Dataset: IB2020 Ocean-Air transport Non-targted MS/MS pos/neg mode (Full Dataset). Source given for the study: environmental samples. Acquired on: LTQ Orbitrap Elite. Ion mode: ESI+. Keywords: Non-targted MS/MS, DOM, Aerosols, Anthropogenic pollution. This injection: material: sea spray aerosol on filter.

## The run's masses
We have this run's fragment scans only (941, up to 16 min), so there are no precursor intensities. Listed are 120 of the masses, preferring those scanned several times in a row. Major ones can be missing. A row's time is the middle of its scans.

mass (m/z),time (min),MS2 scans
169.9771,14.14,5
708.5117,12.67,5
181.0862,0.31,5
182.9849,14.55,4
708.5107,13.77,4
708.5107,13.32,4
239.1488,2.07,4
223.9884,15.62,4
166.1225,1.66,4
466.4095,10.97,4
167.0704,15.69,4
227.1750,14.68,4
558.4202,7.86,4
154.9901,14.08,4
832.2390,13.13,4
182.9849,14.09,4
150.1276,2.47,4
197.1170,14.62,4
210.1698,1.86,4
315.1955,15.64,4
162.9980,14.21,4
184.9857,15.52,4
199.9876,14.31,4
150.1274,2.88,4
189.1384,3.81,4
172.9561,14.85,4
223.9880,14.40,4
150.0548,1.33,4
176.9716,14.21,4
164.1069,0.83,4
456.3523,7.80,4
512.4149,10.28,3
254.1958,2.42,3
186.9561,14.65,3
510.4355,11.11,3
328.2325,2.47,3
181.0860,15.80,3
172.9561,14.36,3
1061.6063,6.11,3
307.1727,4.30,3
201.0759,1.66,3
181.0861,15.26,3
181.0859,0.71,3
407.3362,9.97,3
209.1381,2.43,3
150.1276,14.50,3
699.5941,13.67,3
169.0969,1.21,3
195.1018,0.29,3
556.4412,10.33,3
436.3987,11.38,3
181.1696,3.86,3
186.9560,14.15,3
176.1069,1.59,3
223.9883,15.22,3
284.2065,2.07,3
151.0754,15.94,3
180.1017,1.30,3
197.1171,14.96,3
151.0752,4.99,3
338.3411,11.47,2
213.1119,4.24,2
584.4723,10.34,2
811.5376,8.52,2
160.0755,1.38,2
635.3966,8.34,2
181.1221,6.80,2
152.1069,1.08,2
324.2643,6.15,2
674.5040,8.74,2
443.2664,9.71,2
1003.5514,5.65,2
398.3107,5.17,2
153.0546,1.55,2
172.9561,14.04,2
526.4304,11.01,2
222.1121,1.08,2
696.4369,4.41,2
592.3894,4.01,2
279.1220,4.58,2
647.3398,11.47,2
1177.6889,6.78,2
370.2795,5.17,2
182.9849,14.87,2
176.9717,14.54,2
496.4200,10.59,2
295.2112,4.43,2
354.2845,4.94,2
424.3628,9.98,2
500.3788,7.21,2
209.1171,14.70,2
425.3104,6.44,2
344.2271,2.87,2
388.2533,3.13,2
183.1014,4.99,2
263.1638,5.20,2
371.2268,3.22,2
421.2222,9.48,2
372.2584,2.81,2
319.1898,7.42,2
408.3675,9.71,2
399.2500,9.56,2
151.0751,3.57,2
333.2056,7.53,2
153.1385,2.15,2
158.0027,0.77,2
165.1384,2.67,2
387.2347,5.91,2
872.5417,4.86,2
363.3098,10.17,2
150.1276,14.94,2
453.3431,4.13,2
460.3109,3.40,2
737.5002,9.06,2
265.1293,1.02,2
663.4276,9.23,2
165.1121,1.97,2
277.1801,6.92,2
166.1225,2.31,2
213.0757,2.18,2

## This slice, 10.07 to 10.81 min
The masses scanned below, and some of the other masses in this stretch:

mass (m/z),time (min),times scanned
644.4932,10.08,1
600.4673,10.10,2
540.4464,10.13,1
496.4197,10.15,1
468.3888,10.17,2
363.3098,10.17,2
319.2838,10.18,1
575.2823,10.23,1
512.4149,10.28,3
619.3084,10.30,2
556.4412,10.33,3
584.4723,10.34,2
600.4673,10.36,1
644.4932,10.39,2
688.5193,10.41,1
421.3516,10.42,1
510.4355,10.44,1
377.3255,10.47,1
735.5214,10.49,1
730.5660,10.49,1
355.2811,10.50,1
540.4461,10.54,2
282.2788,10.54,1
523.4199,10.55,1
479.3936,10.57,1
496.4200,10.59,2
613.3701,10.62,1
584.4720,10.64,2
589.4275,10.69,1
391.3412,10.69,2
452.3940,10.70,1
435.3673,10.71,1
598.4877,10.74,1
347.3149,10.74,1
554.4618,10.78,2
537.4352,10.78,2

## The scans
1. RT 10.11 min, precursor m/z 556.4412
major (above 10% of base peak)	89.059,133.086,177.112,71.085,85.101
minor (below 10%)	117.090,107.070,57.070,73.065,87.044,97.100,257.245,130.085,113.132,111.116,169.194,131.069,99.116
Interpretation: Tentatively Octaethylene glycol monododecyl ether, CCCCCCCCCCCCOCCOCCOCCOCCOCCOCCOCCOCCO or a related isomer (C28H58O9, [M+NH4]+). Class: Organooxygen compounds.
Peaks:
- m/z 57.070 C4H9+
- m/z 71.085 C5H11+
- m/z 73.065 C4H9O+
- m/z 85.101 C6H13+
- m/z 87.044 C4H7O2+
- m/z 89.059 C4H9O2+
- m/z 97.100 C7H13+
- m/z 107.070 C4H11O3+
- m/z 117.090 C6H13O2+
- m/z 133.086 C6H13O3+
- m/z 177.112 C8H17O4+

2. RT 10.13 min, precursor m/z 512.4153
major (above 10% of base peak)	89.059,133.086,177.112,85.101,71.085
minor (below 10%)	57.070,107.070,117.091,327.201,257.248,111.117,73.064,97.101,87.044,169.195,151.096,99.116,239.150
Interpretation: Tentatively Dodecylheptaglycol, CCCCCCCCCCCCOCCOCCOCCOCCOCCOCCOCCO or a related isomer (C26H54O8, [M+NH4]+). Class: Organooxygen compounds.
Peaks:
- m/z 57.070 C4H9+
- m/z 71.085 C5H11+
- m/z 73.064 C4H9O+
- m/z 85.101 C6H13+
- m/z 89.059 C4H9O2+
- m/z 107.070 C4H11O3+
- m/z 111.117 C8H15+
- m/z 117.091 C6H13O2+
- m/z 133.086 C6H13O3+
- m/z 177.112 C8H17O4+
- m/z 327.201 C14H31O8+

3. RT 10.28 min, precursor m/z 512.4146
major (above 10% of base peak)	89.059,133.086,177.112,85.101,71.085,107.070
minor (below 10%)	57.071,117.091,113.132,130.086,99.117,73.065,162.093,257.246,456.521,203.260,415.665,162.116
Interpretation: Tentatively Dodecylheptaglycol, CCCCCCCCCCCCOCCOCCOCCOCCOCCOCCOCCO or a related isomer (C26H54O8, [M+NH4]+). Class: Organooxygen compounds.
Peaks:
- m/z 57.071 C4H9+
- m/z 71.085 C5H11+
- m/z 73.065 C4H9O+
- m/z 85.101 C6H13+
- m/z 89.059 C4H9O2+
- m/z 99.117 C7H15+
- m/z 107.070 C4H11O3+
- m/z 113.132 C8H17+
- m/z 117.091 C6H13O2+
- m/z 133.086 C6H13O3+
- m/z 177.112 C8H17O4+

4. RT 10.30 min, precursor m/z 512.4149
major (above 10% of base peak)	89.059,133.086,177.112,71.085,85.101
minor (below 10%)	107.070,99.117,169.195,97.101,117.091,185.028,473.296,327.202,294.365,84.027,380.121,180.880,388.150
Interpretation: Tentatively Dodecylheptaglycol, CCCCCCCCCCCCOCCOCCOCCOCCOCCOCCOCCO or a related isomer (C26H54O8, [M+NH4]+). Class: Organooxygen compounds.
Peaks:
- m/z 71.085 C5H11+
- m/z 85.101 C6H13+
- m/z 89.059 C4H9O2+
- m/z 97.101 C7H13+
- m/z 99.117 C7H15+
- m/z 107.070 C4H11O3+
- m/z 117.091 C6H13O2+
- m/z 133.086 C6H13O3+
- m/z 169.195 C12H25+
- m/z 177.112 C8H17O4+
- m/z 185.028 C4H9O8+

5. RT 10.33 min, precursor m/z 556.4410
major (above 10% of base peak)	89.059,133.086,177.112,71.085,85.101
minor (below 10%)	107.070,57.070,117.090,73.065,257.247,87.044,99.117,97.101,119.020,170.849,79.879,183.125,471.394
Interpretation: Likely Octaethylene glycol monododecyl ether, CCCCCCCCCCCCOCCOCCOCCOCCOCCOCCOCCOCCO or a close isomer (C28H58O9, [M+NH4]+). Class: Organooxygen compounds.
Peaks:
- m/z 57.070 C4H9+
- m/z 71.085 C5H11+
- m/z 73.065 C4H9O+
- m/z 85.101 C6H13+
- m/z 87.044 C4H7O2+
- m/z 89.059 C4H9O2+
- m/z 99.117 C7H15+
- m/z 107.070 C4H11O3+
- m/z 117.090 C6H13O2+
- m/z 133.086 C6H13O3+
- m/z 177.112 C8H17O4+
- m/z 257.247 C16H33O2+

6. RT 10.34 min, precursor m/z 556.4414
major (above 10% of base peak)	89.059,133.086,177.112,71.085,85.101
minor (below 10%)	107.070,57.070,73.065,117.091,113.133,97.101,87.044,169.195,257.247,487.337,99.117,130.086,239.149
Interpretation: Tentatively Octaethylene glycol monododecyl ether, CCCCCCCCCCCCOCCOCCOCCOCCOCCOCCOCCOCCO or a related isomer (C28H58O9, [M+NH4]+). Class: Organooxygen compounds.
Peaks:
- m/z 57.070 C4H9+
- m/z 71.085 C5H11+
- m/z 73.065 C4H9O+
- m/z 85.101 C6H13+
- m/z 87.044 C4H7O2+
- m/z 89.059 C4H9O2+
- m/z 97.101 C7H13+
- m/z 107.070 C4H11O3+
- m/z 113.133 C8H17+
- m/z 117.091 C6H13O2+
- m/z 133.086 C6H13O3+
- m/z 177.112 C8H17O4+

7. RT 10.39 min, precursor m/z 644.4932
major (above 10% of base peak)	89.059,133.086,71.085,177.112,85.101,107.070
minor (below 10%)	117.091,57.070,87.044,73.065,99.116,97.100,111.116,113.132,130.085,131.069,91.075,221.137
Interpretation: Tentatively CCCCCCCCCCCCOCCOCCOCCOCCOCCOCCOCCOCCOCCOCCO or a related isomer (C32H66O11, [M+NH4]+). Class: Organooxygen compounds.
Peaks:
- m/z 57.070 C4H9+
- m/z 71.085 C5H11+
- m/z 73.065 C4H9O+
- m/z 85.101 C6H13+
- m/z 87.044 C4H7O2+
- m/z 89.059 C4H9O2+
- m/z 97.100 C7H13+
- m/z 99.116 C7H15+
- m/z 107.070 C4H11O3+
- m/z 111.116 C8H15+
- m/z 117.091 C6H13O2+
- m/z 133.086 C6H13O3+
- m/z 177.112 C8H17O4+

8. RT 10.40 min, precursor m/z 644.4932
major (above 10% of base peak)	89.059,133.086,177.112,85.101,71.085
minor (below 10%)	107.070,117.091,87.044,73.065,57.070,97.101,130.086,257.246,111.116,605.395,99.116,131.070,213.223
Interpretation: Tentatively CCCCCCCCCCCCOCCOCCOCCOCCOCCOCCOCCOCCOCCOCCO or a related isomer (C32H66O11, [M+NH4]+). Class: Organooxygen compounds.
Peaks:
- m/z 57.070 C4H9+
- m/z 71.085 C5H11+
- m/z 73.065 C4H9O+
- m/z 85.101 C6H13+
- m/z 87.044 C4H7O2+
- m/z 89.059 C4H9O2+
- m/z 97.101 C7H13+
- m/z 107.070 C4H11O3+
- m/z 117.091 C6H13O2+
- m/z 133.086 C6H13O3+
- m/z 177.112 C8H17O4+

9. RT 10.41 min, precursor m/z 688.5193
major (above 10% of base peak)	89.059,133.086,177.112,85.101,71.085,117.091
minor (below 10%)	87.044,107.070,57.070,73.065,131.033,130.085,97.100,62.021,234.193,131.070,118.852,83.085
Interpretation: Tentatively CCCCCCCCCCCCOCCOCCOCCOCCOCCOCCOCCOCCOCCOCCOCCO or a related isomer (C34H70O12, [M+NH4]+). Class: Organooxygen compounds.
Peaks:
- m/z 57.070 C4H9+
- m/z 71.085 C5H11+
- m/z 73.065 C4H9O+
- m/z 85.101 C6H13+
- m/z 87.044 C4H7O2+
- m/z 89.059 C4H9O2+
- m/z 97.100 C7H13+
- m/z 107.070 C4H11O3+
- m/z 117.091 C6H13O2+
- m/z 131.033 C5H7O4+
- m/z 133.086 C6H13O3+
- m/z 177.112 C8H17O4+

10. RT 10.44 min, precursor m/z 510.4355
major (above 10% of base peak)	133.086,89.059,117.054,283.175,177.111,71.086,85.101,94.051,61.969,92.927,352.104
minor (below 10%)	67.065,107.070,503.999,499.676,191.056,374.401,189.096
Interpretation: Ion C27H60NO7+, likely [M+NH4]+ of C27H56O7; structure open. Class: Organooxygen compounds. A better scan would help confirm this.
Structure candidates for C27H56O7 [M+NH4]+, most likely first:
- 0.45 CCCCCCCCCCCCCCCOCCOCCOCCOCCOCCOCCO
- 0.55 not listed
Peaks:
- m/z 71.086 C5H11+
- m/z 85.101 C6H13+
- m/z 107.070 C4H11O3+
- m/z 117.054 C5H9O3+
- m/z 283.175 C12H27O7+

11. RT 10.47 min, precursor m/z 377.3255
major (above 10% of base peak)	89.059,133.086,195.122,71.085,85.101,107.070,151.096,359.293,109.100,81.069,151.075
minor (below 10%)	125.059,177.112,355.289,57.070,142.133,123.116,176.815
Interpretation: Tentatively 2-[2-[2-(2-tridecoxyethoxy)ethoxy]ethoxy]ethanol, CCCCCCCCCCCCCOCCOCCOCCOCCO or a related isomer (C21H44O5, [M+H]+). Class: Organooxygen compounds.
Peaks:
- m/z 57.070 C4H9+
- m/z 71.085 C5H11+
- m/z 81.069 C6H9+
- m/z 85.101 C6H13+
- m/z 107.070 C4H11O3+
- m/z 109.100 C8H13+
- m/z 123.116 C9H15+
- m/z 125.059 C7H9O2+
- m/z 151.096 C6H15O4+
- m/z 195.122 C8H19O5+

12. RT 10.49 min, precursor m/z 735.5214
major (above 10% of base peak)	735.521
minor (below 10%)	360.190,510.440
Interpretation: Ion C37H76NaO12+, likely [M+Na]+ of C37H76O12; structure open. This ion alone may not settle the call.

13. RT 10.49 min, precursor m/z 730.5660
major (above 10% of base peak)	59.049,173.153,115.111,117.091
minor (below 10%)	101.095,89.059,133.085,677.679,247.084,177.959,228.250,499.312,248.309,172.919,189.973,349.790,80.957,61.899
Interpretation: Comes out with scan 12, and the two masses fit one molecule, C37H76O12, as [M+Na]+ there and [M+NH4]+ here. That would make the ion C37H80NO12+.
Structure candidates for C37H76O12 [M+NH4]+, most likely first:
- 0.35 CCCCOCC(C)OCC(C)OCC(C)OCC(C)OCC(C)OCC(C)OCC(C)OCC(C)OCC(C)OCC(C)OCC(C)O
- 0.20 CCCCOC(C)COC(C)COC(C)COC(C)COC(C)COC(C)COC(C)COC(C)COC(C)COC(C)COC(C)CO
- 0.03 CCCCOCCCOCCCOCCCOCCCOCCCOCCCOCCCOCCCOCCCOCCCOCCCO
- 0.42 not listed
Peaks:
- m/z 59.049 C3H7O+
- m/z 89.059 C4H9O2+
- m/z 101.095 C6H13O+
- m/z 115.111 C7H15O+
- m/z 117.091 C6H13O2+
- m/z 133.085 C6H13O3+
- m/z 173.153 C10H21O2+

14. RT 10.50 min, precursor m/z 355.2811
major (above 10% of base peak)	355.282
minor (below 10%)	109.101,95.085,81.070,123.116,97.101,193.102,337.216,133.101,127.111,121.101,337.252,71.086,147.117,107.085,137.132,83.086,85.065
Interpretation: Ion C19H40NaO4+, likely [M+Na]+ of C19H40O4; structure open. This ion alone may not settle the call.
Peaks:
- m/z 71.086 C5H11+
- m/z 81.070 C6H9+
- m/z 83.086 C6H11+
- m/z 85.065 C5H9O+
- m/z 95.085 C7H11+
- m/z 97.101 C7H13+
- m/z 107.085 C8H11+
- m/z 109.101 C8H13+
- m/z 121.101 C9H13+
- m/z 123.116 C9H15+
- m/z 127.111 C8H15O+
- m/z 133.101 C10H13+
- m/z 137.132 C10H17+
- m/z 147.117 C11H15+
- m/z 355.282 precursor

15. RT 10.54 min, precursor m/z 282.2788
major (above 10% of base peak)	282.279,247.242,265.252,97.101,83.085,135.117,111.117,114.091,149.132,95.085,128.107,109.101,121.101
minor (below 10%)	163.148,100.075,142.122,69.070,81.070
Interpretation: A weak lead: FA 18:1 amide, C18H35NO, [M+H]+.
Peaks:
- m/z 69.070 C5H9+
- m/z 81.070 C6H9+
- m/z 83.085 C6H11+
- m/z 95.085 C7H11+
- m/z 97.101 C7H13+
- m/z 100.075 C5H10NO+
- m/z 109.101 C8H13+
- m/z 111.117 C8H15+
- m/z 114.091 C6H12NO+
- m/z 121.101 C9H13+
- m/z 128.107 C7H14NO+
- m/z 135.117 C10H15+
- m/z 142.122 C8H16NO+
- m/z 149.132 C11H17+
- m/z 247.242 C18H31+ (H2O + NH3 lost)
- m/z 265.252 C18H33O+ (NH3 lost)
- m/z 282.279 precursor

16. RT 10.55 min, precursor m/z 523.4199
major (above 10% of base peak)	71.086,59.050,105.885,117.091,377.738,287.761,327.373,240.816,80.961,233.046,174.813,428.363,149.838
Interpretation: Best ion formula, uncertain: C28H59O8+. A better scan would help confirm this.

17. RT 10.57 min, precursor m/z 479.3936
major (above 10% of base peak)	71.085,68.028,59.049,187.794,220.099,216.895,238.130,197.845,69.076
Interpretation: Composition C26H55O7+; not identified further. A better scan would help confirm this.

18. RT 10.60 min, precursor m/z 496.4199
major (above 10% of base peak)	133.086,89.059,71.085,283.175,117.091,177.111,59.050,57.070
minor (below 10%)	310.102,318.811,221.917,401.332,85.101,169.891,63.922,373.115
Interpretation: Tentatively 3,6,9,12,15,18-Hexaoxadotriacontan-1-ol, CCCCCCCCCCCCCCOCCOCCOCCOCCOCCOCCO or a related isomer (C26H54O7, [M+NH4]+). Class: Organooxygen compounds.
Structure candidates for C26H54O7 [M+NH4]+, most likely first:
- 0.34 3,6,9,12,15,18-Hexaoxadotriacontan-1-ol, CCCCCCCCCCCCCCOCCOCCOCCOCCOCCOCCO
- 0.03 CCCCCCCCCCCCCOCC(C)OCCOCCOCCOCCOCCO (in silico)
- 0.03 CCCCCCCCCCCCC(C)OCCOCCOCCOCCOCCOCCO (in silico)
- 0.60 not listed
Peaks:
- m/z 57.070 C4H9+
- m/z 59.050 C3H7O+
- m/z 71.085 C5H11+
- m/z 85.101 C6H13+
- m/z 117.091 C6H13O2+
- m/z 283.175 C12H27O7+

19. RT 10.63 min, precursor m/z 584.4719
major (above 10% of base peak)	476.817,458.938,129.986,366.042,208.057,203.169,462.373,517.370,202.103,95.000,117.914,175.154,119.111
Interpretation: Best ion formula, uncertain: C30H66NO9+. A better scan would help confirm this.

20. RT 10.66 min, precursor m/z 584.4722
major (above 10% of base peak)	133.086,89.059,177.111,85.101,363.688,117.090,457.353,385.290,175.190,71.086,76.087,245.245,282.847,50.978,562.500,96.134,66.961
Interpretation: Tentatively CCCCCCCCCCCCCCOCCOCCOCCOCCOCCOCCOCCOCCO or a related isomer (C30H62O9, [M+NH4]+).
Peaks:
- m/z 71.086 C5H11+
- m/z 85.101 C6H13+
- m/z 89.059 C4H9O2+
- m/z 117.090 C6H13O2+
- m/z 133.086 C6H13O3+
- m/z 177.111 C8H17O4+

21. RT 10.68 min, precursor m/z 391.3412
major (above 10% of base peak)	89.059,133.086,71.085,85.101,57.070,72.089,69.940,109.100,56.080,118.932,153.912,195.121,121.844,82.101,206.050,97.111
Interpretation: Ion C22H47O5+, likely [M+H]+ of C22H46O5; structure open. A better scan would help confirm this.
Structure candidates for C22H46O5 [M+H]+, most likely first:
- 0.13 2-[2-[2-(2-tetradecoxyethoxy)ethoxy]ethoxy]ethanol, CCCCCCCCCCCCCCOCCOCCOCCOCCO
- 0.87 not listed
Peaks:
- m/z 57.070 C4H9+
- m/z 71.085 C5H11+
- m/z 85.101 C6H13+

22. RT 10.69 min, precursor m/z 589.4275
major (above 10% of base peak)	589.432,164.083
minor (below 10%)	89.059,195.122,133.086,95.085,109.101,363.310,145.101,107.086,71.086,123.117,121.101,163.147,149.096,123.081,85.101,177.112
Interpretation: Elutes with scan 20, and together they fit one molecule, C30H62O9, as [M+NH4]+ there and [M+Na]+ here. Going by this scan only: Small ions: 149.096 C10H13O+, 145.101 C11H13+, 133.086 C6H13O3+, 123.117 C9H15+, 123.081 C8H11O+, 121.101 C9H13+, 109.101 C8H13+, 107.086 C8H11+, 95.085 C7H11+, 89.059 C4H9O2+, 85.101 C6H13+. Often a marker: 133.086 (polyethylene glycol unit), 89.059 (polyethylene glycol unit); isomers are possible. No confident formula. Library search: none.

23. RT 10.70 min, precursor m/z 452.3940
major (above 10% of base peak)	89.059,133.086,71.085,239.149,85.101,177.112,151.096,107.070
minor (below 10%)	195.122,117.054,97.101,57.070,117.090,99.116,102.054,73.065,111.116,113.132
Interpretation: Likely CCCCCCCCCCCCCCOCCOCCOCCOCCOCCO or a close isomer (C24H50O6, [M+NH4]+). Class: Organooxygen compounds.
Peaks:
- m/z 57.070 C4H9+
- m/z 71.085 C5H11+
- m/z 73.065 C4H9O+
- m/z 85.101 C6H13+
- m/z 97.101 C7H13+
- m/z 99.116 C7H15+
- m/z 107.070 C4H11O3+
- m/z 117.054 C5H9O3+
- m/z 117.090 C6H13O2+
- m/z 151.096 C6H15O4+
- m/z 195.122 C8H19O5+
- m/z 239.149 C10H23O6+

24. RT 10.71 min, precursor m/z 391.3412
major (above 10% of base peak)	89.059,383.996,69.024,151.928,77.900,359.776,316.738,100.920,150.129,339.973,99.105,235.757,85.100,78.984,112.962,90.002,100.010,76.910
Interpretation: Best ion formula, uncertain: C22H47O5+.

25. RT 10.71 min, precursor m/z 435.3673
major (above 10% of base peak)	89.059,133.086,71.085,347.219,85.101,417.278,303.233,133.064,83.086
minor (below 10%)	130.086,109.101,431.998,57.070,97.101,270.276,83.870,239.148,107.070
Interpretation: Elutes with scan 23, and the two masses fit one molecule, C24H50O6, as [M+NH4]+ there and [M+H]+ here. So this ion is probably C24H51O6+.
Structure candidates for C24H50O6 [M+H]+, most likely first:
- 0.53 CCCCCCCCCCCCCCOCCOCCOCCOCCOCCO
- 0.47 not listed
Peaks:
- m/z 57.070 C4H9+
- m/z 71.085 C5H11+
- m/z 83.086 C6H11+
- m/z 85.101 C6H13+
- m/z 97.101 C7H13+
- m/z 107.070 C4H11O3+
- m/z 109.101 C8H13+
- m/z 133.064 C9H9O+
- m/z 239.148 C10H23O6+

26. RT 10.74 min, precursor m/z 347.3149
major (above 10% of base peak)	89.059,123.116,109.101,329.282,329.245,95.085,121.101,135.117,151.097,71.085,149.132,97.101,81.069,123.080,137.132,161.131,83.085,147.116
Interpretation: Ion C20H43O4+, likely [M+H]+ of C20H42O4; structure open.
Structure candidates for C20H42O4 [M+H]+, most likely first:
- 0.20 2-[2-(2-tetradecoxyethoxy)ethoxy]ethanol, CCCCCCCCCCCCCCOCCOCCOCCO
- 0.80 not listed
Peaks:
- m/z 71.085 C5H11+
- m/z 81.069 C6H9+
- m/z 83.085 C6H11+
- m/z 95.085 C7H11+
- m/z 97.101 C7H13+
- m/z 109.101 C8H13+
- m/z 121.101 C9H13+
- m/z 123.080 C8H11O+
- m/z 123.116 C9H15+
- m/z 135.117 C10H15+
- m/z 137.132 C10H17+
- m/z 147.116 C11H15+
- m/z 149.132 C11H17+
- m/z 151.097 C6H15O4+
- m/z 161.131 C12H17+

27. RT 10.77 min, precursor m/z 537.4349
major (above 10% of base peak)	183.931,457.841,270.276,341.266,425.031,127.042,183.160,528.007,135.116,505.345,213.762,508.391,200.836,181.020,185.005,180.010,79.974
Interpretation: Best ion formula, uncertain: C29H61O8+. A better scan would help confirm this.

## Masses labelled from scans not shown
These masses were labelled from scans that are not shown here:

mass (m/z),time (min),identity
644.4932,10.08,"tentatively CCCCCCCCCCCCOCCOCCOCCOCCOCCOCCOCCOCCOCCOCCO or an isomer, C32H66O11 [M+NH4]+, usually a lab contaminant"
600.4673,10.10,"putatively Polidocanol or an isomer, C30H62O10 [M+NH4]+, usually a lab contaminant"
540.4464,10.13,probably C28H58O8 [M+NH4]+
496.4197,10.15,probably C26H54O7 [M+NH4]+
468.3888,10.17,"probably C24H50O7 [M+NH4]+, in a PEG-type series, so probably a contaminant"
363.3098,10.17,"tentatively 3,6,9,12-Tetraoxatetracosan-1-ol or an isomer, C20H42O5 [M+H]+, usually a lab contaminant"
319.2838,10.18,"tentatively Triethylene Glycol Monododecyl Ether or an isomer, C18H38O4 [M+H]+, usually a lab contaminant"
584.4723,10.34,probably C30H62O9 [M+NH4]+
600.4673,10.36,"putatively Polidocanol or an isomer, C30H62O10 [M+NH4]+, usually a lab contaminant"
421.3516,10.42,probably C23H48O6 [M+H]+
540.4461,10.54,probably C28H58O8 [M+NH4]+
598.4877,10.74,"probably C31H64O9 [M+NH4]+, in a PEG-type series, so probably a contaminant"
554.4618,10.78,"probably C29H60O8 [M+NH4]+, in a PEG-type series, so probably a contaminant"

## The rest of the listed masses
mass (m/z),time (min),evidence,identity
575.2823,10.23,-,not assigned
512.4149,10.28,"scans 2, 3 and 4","tentatively Dodecylheptaglycol or an isomer, C26H54O8 [M+NH4]+, usually a lab contaminant"
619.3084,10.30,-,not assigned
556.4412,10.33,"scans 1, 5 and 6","likely Octaethylene glycol monododecyl ether or an isomer, C28H58O9 [M+NH4]+, usually a lab contaminant"
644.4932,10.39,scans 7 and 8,"tentatively CCCCCCCCCCCCOCCOCCOCCOCCOCCOCCOCCOCCOCCOCCO or an isomer, C32H66O11 [M+NH4]+, usually a lab contaminant"
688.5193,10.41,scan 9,"tentatively CCCCCCCCCCCCOCCOCCOCCOCCOCCOCCOCCOCCOCCOCCOCCO or an isomer, C34H70O12 [M+NH4]+, usually a lab contaminant"
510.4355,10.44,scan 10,"probably C27H56O7 [M+NH4]+, in a PEG-type series, so probably a contaminant"
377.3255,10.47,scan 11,"tentatively 2-[2-[2-(2-tridecoxyethoxy)ethoxy]ethoxy]ethanol or an isomer, C21H44O5 [M+H]+, usually a lab contaminant"
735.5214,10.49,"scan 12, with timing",probably [M+Na]+ of the molecule that gives 730.5660 (C37H76O12)
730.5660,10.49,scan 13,probably C37H76O12 [M+NH4]+
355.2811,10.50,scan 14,probably C19H40O4 [M+Na]+
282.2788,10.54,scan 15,"tentatively FA 18:1 amide, C18H35NO [M+H]+, usually a lab contaminant"
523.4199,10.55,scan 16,"tentatively C28H59O8+, in a PEG-type series, so probably a contaminant"
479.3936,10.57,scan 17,"probably C26H55O7+, in a PEG-type series, so probably a contaminant"
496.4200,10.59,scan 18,"tentatively 3,6,9,12,15,18-Hexaoxadotriacontan-1-ol or an isomer, C26H54O7 [M+NH4]+, usually a lab contaminant"
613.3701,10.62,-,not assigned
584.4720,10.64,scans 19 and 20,"tentatively CCCCCCCCCCCCCCOCCOCCOCCOCCOCCOCCOCCOCCO or an isomer, C30H62O9 [M+NH4]+, usually a lab contaminant"
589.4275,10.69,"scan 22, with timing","probably [M+Na]+ of the molecule that gives 584.4720 (tentatively CCCCCCCCCCCCCCOCCOCCOCCOCCOCCOCCOCCOCCO or an isomer), usually a lab contaminant"
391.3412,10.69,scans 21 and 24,"probably C22H46O5 [M+H]+, in a PEG-type series, so probably a contaminant"
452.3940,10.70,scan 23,"likely CCCCCCCCCCCCCCOCCOCCOCCOCCOCCO or an isomer, C24H50O6 [M+NH4]+, usually a lab contaminant"
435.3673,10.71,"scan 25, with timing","probably [M+H]+ of the molecule that gives 452.3940 (likely CCCCCCCCCCCCCCOCCOCCOCCOCCOCCO or an isomer), usually a lab contaminant"
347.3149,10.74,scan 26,"probably C20H42O4 [M+H]+, in a PEG-type series, so probably a contaminant"
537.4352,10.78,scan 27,tentatively C29H61O8+

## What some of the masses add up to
- At 10.49 min, 2 masses probably come from one molecule, C37H76O12: 730.5660 [M+NH4]+ and 735.5214 [M+Na]+.
- At 10.64 min, 2 masses probably come from one molecule, tentatively CCCCCCCCCCCCCCOCCOCCOCCOCCOCCOCCOCCOCCO or an isomer (C30H62O9), usually a lab contaminant: 584.4720 [M+NH4]+ and 589.4275 [M+Na]+.
- At 10.70 min, 2 masses probably come from one molecule, likely CCCCCCCCCCCCCCOCCOCCOCCOCCOCCO or an isomer (C24H50O6), usually a lab contaminant: 452.3940 [M+NH4]+ and 435.3673 [M+H]+.